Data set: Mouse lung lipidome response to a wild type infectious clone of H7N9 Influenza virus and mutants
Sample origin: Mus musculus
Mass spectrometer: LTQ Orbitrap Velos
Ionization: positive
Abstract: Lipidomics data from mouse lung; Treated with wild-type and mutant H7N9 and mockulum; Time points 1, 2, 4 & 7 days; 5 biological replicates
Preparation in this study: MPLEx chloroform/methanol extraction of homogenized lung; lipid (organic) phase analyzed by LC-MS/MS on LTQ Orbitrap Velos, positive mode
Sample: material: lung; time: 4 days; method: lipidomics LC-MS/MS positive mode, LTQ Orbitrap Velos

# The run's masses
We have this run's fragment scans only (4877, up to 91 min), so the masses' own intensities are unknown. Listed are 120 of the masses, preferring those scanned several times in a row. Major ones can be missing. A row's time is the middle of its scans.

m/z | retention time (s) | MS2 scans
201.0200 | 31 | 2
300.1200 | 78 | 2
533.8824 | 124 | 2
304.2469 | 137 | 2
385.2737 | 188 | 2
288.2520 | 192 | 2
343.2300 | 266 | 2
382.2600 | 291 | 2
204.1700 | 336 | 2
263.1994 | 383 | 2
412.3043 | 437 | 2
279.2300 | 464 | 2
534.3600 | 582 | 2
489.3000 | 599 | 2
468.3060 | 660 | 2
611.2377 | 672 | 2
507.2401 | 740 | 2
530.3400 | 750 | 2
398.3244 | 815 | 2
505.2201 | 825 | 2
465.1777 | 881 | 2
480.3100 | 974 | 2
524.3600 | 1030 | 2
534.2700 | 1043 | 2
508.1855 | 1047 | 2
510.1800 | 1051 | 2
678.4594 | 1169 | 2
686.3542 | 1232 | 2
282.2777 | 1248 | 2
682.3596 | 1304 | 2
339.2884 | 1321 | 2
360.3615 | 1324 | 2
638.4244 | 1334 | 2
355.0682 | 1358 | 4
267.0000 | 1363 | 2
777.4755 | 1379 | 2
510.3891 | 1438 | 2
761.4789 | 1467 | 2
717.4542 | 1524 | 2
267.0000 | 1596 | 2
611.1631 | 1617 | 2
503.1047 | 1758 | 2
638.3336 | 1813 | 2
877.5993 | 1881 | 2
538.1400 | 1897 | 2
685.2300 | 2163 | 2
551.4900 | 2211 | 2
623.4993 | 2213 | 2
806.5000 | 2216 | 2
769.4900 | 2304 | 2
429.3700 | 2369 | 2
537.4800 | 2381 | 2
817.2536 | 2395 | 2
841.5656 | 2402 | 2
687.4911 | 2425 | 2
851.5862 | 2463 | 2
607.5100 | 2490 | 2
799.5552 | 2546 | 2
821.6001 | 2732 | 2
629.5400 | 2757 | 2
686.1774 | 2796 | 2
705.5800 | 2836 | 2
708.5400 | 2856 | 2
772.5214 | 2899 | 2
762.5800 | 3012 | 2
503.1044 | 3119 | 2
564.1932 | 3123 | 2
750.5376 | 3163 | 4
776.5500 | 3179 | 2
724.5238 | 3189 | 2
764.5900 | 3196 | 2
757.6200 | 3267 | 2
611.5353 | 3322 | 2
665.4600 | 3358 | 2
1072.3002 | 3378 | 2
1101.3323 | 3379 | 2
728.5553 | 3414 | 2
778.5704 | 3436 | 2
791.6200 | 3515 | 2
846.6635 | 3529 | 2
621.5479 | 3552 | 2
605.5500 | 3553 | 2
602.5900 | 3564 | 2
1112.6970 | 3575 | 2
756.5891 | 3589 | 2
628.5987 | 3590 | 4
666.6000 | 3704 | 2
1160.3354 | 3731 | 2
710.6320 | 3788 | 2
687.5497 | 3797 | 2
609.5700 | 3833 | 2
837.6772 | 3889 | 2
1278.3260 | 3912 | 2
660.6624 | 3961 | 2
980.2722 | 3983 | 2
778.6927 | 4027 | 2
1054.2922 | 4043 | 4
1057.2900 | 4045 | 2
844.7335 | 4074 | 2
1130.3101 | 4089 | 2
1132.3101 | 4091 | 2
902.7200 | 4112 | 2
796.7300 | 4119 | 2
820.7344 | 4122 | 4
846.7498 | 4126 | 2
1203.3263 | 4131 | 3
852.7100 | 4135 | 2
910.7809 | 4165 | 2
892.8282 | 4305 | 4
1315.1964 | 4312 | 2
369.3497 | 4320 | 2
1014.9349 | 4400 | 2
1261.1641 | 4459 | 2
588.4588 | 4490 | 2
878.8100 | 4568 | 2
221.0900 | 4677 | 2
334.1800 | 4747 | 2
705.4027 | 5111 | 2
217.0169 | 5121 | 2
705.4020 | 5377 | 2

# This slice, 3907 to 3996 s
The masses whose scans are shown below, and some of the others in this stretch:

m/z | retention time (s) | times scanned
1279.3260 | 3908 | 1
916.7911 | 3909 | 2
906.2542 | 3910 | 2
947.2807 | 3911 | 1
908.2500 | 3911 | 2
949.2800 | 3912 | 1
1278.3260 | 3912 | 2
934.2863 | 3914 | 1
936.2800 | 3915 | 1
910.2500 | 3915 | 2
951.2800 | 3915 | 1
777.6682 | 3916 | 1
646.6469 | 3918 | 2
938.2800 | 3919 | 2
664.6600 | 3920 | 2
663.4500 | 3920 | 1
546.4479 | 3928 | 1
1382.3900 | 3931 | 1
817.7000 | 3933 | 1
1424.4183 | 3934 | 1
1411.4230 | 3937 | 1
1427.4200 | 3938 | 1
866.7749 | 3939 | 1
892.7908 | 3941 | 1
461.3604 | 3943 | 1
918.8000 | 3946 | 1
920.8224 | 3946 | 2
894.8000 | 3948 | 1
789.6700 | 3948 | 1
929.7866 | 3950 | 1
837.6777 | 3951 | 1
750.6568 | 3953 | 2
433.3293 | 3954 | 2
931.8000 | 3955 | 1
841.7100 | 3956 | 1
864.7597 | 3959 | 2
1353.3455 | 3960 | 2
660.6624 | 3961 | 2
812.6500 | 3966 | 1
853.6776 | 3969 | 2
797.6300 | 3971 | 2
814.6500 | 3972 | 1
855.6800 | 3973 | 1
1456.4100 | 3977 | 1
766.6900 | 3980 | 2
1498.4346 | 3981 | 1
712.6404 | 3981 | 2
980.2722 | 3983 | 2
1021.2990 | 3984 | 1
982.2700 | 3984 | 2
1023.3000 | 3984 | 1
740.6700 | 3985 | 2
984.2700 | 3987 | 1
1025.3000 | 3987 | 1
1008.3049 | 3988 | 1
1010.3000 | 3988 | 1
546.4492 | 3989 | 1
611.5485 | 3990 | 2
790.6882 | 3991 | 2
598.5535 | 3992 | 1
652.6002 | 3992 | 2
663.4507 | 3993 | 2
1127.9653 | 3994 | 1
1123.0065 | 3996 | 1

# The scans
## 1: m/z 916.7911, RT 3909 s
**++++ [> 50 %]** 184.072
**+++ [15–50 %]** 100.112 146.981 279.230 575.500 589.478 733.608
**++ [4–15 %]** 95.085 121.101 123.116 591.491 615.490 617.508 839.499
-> Low-mass fragments fit 123.116 C9H15+, 121.101 C9H13+, 100.112 C6H14N+, 95.085 C7H11+. No confident formula. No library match.

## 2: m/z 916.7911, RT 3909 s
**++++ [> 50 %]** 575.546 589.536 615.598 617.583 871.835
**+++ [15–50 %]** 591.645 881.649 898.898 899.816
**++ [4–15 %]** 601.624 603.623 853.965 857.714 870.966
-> Best ion formula, uncertain: C57H106NO7+.

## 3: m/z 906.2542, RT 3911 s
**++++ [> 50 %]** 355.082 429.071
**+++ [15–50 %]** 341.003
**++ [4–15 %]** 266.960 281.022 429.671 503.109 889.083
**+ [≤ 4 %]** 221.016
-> Reads as siloxane background ion. A better scan would help confirm this.

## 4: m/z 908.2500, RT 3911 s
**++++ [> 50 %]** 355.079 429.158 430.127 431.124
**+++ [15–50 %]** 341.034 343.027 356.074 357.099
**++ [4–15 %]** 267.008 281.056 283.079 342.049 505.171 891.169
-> Reads as siloxane background ion. A better scan would help confirm this.

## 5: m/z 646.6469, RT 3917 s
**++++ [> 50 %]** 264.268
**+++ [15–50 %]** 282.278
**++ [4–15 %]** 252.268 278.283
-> Fragments are those of a ceramide. Mass fits Cer 18:1;O2/25:0, C43H85NO3, as [M+H-H2O]+.
Peak formulas, by exact mass:
m/z 282.278 C18H36NO+
m/z 278.283 C19H36N+
m/z 264.268 C18H34N+
m/z 252.268 C17H34N+

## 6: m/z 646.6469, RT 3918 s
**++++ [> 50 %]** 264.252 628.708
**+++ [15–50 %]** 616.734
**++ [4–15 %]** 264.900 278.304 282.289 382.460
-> Ion formula C43H84NO2+; adduct and structure open. A better scan would help confirm this. Much of the strong signal is not assigned to this ion.

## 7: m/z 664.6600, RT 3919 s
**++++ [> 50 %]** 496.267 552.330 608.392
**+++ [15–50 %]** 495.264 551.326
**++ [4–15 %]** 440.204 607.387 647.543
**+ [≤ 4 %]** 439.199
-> Best ion formula, uncertain: C43H86NO3+. Much of the strong signal is not assigned to this ion.

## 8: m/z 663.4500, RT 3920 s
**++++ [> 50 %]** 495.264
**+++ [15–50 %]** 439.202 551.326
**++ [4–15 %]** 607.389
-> [M+H]+ of Tris(2,4-di-tert-butylphenyl)phosphate (C42H63O4P); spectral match. CC(C)(C)c1ccc(OP(=O)(Oc2ccc(C(C)(C)C)cc2C(C)(C)C)Oc2ccc(C(C)(C)C)cc2C(C)(C)C)c(C(C)(C)C)c1. Class: Organic phosphoric acids and derivatives.
Peak formulas, by exact mass:
m/z 607.389 C38H56O4P+ (C4H8 lost)
m/z 551.326 C34H48O4P+
m/z 495.264 C30H40O4P+
m/z 439.202 C26H32O4P+

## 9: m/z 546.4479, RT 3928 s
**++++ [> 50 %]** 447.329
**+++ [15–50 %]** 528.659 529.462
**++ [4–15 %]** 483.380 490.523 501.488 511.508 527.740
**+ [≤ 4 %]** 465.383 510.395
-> Best ion formula, uncertain: C34H60NO4+. A better scan would help confirm this. Much of the strong signal is not assigned to this ion.

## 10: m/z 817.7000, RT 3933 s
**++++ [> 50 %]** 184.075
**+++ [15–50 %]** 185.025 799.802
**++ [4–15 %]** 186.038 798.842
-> Best ion formula, uncertain: C47H96N2O6P+. The selected precursor is its M+2 isotope peak.

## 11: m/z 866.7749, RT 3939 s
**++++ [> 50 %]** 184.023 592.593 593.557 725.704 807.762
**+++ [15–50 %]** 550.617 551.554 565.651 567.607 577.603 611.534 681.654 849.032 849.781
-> Best ion formula, uncertain: C53H104NO7+. This ion alone may not settle the call.

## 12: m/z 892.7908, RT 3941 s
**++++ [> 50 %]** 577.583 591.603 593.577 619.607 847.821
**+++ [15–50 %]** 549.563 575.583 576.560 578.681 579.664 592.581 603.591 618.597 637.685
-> Best ion formula, uncertain: C55H106NO7+. This ion alone may not settle the call.

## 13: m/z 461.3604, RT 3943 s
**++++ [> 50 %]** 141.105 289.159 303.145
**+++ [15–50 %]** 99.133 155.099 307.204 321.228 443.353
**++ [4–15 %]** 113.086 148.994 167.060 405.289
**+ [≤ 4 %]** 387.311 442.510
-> Ion formula C29H49O4+; adduct and structure open. A better scan would help confirm this. Much of the strong signal is not assigned to this ion.

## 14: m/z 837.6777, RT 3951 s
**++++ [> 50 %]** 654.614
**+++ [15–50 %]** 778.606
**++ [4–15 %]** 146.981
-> Likely the lipid SM 42:1;O2 (C47H95N2O6P, [M+Na]+).
Peak formulas, by exact mass:
m/z 778.606 C44H86NNaO6P+ (C3H9N lost)
m/z 146.981 C2H5NaO4P+

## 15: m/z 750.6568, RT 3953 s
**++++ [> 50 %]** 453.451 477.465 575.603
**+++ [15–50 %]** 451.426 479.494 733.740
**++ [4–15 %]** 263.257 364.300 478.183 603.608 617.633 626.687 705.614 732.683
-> Ion formula C46H88NO6+; adduct and structure open. A better scan would help confirm this.

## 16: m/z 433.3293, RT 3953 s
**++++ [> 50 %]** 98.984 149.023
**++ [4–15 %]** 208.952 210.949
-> Best ion formula, uncertain: C27H45O4+. Much of the strong signal is not assigned to this ion.

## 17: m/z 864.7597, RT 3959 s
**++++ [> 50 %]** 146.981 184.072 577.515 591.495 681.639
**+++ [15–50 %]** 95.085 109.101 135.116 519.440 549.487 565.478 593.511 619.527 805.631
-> Low-mass fragments fit 135.116 C10H15+, 109.101 C8H13+, 95.085 C7H11+. No confident formula. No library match.

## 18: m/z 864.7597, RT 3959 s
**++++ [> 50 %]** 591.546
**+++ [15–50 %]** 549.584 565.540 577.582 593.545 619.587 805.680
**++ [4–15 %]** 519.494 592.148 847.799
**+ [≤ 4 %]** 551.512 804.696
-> Best ion formula, uncertain: C53H102NO7+. A better scan would help confirm this.

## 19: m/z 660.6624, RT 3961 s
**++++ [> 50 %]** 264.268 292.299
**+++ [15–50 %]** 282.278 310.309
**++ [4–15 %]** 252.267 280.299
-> Fragments are those of a ceramide. Mass fits Cer 44:1;O2, C44H87NO3, as [M+H-H2O]+.
Peak formulas, by exact mass:
m/z 310.309 C20H40NO+
m/z 292.299 C20H38N+
m/z 282.278 C18H36NO+
m/z 280.299 C19H38N+
m/z 264.268 C18H34N+
m/z 252.267 C17H34N+

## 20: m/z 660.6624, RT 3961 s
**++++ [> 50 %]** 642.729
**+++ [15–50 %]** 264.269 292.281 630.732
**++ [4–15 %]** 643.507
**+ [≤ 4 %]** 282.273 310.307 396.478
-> ceramide; Cer 18:1;O2/26:0; C44H87NO3; [M+H-H2O]+.

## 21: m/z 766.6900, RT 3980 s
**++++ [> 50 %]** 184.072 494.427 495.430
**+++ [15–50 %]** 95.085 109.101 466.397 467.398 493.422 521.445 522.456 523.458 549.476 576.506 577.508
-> Low-mass fragments fit 109.101 C8H13+, 95.085 C7H11+. No confident formula. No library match.

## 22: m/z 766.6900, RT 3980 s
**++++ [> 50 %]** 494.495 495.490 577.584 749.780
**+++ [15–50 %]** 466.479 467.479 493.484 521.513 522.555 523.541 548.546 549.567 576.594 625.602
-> Ion formula C47H92NO6+; adduct and structure open. A better scan would help confirm this.

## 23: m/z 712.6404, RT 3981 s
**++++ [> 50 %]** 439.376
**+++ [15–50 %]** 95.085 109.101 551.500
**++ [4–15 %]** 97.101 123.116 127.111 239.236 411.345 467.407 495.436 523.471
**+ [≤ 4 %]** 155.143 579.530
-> Level 3: TG 40:0 | C43H82O6 | [M+NH4]+.
Peak formulas, by exact mass:
m/z 551.500 C35H67O4+
m/z 523.471 C33H63O4+
m/z 467.407 C29H55O4+
m/z 439.376 C27H51O4+
m/z 411.345 C25H47O4+
m/z 239.236 C16H31O+
m/z 127.111 C8H15O+
m/z 123.116 C9H15+
m/z 109.101 C8H13+
m/z 97.101 C7H13+
m/z 95.085 C7H11+

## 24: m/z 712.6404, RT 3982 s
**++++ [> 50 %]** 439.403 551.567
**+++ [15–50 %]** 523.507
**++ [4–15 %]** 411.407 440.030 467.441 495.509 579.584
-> Best ion formula, uncertain: C43H86NO6+.

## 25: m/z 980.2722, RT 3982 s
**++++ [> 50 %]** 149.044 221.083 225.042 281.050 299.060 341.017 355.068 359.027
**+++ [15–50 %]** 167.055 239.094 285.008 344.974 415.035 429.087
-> Low-mass fragments fit 149.044 C5H9O5+. No confident formula. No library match.

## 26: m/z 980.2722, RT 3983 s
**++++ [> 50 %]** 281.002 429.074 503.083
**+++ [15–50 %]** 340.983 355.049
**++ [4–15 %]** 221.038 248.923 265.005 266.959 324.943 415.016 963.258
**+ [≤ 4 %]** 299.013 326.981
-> Reads as siloxane background ion. A better scan would help confirm this.

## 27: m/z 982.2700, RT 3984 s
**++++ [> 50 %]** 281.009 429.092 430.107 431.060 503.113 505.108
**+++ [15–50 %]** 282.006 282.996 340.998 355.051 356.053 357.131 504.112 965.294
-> Reads as siloxane background ion. A better scan would help confirm this.

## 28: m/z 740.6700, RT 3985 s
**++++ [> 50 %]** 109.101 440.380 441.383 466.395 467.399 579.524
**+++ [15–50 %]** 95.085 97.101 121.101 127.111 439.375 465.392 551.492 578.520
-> Low-mass fragments fit 127.111 C8H15O+, 121.101 C9H13+, 109.101 C8H13+, 97.101 C7H13+, 95.085 C7H11+. No confident formula. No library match.

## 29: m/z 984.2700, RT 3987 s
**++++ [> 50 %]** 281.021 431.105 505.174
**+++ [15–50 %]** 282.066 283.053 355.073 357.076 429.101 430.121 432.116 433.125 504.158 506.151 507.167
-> Reads as siloxane background ion. A better scan would help confirm this.

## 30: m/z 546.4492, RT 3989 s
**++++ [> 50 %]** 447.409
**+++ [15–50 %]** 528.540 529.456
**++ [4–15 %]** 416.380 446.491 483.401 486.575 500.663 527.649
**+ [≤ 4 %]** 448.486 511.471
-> Best ion formula, uncertain: C34H60NO4+. A better scan would help confirm this.

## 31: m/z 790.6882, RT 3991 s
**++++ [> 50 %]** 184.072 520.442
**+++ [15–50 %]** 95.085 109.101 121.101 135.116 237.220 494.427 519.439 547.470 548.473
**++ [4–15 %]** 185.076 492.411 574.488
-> Level 3: TG 46:3 | C49H88O6 | [M+NH4]+.
Peak formulas, by exact mass:
m/z 547.470 C35H63O4+
m/z 519.439 C33H59O4+
m/z 237.220 C16H29O+
m/z 135.116 C10H15+
m/z 121.101 C9H13+
m/z 109.101 C8H13+
m/z 95.085 C7H11+

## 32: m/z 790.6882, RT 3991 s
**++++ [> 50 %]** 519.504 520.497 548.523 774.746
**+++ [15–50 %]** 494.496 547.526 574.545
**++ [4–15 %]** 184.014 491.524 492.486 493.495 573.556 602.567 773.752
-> Best ion formula, uncertain: C49H92NO6+.

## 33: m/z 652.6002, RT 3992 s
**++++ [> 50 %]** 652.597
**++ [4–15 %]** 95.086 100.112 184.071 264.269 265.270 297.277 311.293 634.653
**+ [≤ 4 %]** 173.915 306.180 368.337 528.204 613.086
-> Formula candidates: C44H78NO2+ 0.52. If C44H78NO2+: peaks explained: 311.293 C20H39O2+, 297.277 C19H37O2+, 95.086 C7H11+. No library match.

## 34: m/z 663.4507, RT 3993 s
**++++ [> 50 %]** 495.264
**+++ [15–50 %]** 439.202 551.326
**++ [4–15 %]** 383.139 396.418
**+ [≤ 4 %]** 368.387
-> C42H63O4P, seen as [M+H]+. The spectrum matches Tris(2,4-di-tert-butylphenyl)phosphate, CC(C)(C)c1ccc(OP(=O)(Oc2ccc(C(C)(C)C)cc2C(C)(C)C)Oc2ccc(C(C)(C)C)cc2C(C)(C)C)c(C(C)(C)C)c1 (MSI level 2). Class: Organic acids and derivatives / Organic phosphoric acids and derivatives.
Peak formulas, by exact mass:
m/z 551.326 C34H48O4P+
m/z 495.264 C30H40O4P+
m/z 439.202 C26H32O4P+
m/z 383.139 C22H24O4P+

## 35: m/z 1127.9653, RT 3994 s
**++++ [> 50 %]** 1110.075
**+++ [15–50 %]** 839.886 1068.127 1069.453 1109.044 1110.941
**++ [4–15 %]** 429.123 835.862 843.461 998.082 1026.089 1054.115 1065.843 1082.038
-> Precursor loses NH3 to 1110.941. No confident formula. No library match.

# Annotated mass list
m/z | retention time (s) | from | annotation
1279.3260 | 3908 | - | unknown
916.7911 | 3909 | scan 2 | tentatively C57H106NO7+
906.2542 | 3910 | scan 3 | probably a siloxane background ion
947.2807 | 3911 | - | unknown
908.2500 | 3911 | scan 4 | probably a siloxane background ion
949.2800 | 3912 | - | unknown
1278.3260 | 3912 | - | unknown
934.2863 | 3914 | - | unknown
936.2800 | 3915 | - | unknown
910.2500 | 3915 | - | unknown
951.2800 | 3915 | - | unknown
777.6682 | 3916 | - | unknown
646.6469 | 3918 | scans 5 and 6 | Cer 18:1;O2/25:0, C43H85NO3 [M+H-H2O]+
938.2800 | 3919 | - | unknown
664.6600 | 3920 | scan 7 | tentatively C43H86NO3+ (the spectrum may be mixed)
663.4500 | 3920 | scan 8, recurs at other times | putatively Tris(2,4-di-tert-butylphenyl)phosphate, C42H63O4P [M+H]+, usually a lab contaminant (perhaps background, or a peak's tail)
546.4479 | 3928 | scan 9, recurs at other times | tentatively C34H60NO4+ (the spectrum may be mixed) (perhaps background, or a peak's tail)
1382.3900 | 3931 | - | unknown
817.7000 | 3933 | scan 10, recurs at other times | perhaps an isotope peak of C47H96N2O6P+ (perhaps background, or a peak's tail)
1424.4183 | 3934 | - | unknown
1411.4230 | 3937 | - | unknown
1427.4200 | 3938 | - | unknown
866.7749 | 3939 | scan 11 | tentatively C53H104NO7+
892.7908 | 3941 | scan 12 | tentatively C55H106NO7+
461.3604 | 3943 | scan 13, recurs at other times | probably C29H49O4+ (the spectrum may be mixed) (perhaps background, or a peak's tail)
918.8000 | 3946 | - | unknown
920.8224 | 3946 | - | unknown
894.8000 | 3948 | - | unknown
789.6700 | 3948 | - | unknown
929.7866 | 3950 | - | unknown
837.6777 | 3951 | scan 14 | likely SM 42:1;O2, C47H95N2O6P [M+Na]+
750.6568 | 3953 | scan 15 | probably C46H88NO6+
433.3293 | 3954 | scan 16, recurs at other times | tentatively C27H45O4+ (the spectrum may be mixed) (perhaps background, or a peak's tail)
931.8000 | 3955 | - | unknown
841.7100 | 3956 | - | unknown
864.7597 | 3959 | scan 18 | tentatively C53H102NO7+
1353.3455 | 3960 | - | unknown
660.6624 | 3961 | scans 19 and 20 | Cer 44:1;O2, C44H87NO3 [M+H-H2O]+
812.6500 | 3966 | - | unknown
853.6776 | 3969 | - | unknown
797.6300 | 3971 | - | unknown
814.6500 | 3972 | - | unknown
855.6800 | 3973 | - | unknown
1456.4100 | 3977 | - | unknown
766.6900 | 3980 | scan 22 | probably C47H92NO6+
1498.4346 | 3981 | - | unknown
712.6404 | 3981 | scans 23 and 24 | TG 40:0, C43H82O6 [M+NH4]+
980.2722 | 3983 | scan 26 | probably a siloxane background ion
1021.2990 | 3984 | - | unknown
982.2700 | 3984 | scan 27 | probably a siloxane background ion
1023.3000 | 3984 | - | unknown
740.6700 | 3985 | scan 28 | unknown
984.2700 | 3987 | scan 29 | probably a siloxane background ion
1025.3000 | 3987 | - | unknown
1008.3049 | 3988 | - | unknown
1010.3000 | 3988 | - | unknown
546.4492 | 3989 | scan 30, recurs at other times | tentatively C34H60NO4+ (perhaps background, or a peak's tail)
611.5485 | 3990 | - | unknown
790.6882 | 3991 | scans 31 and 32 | TG 46:3, C49H88O6 [M+NH4]+
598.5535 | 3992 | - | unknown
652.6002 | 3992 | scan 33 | unknown
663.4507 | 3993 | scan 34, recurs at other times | putatively Tris(2,4-di-tert-butylphenyl)phosphate, C42H63O4P [M+H]+, usually a lab contaminant (perhaps background, or a peak's tail)
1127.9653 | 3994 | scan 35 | unknown
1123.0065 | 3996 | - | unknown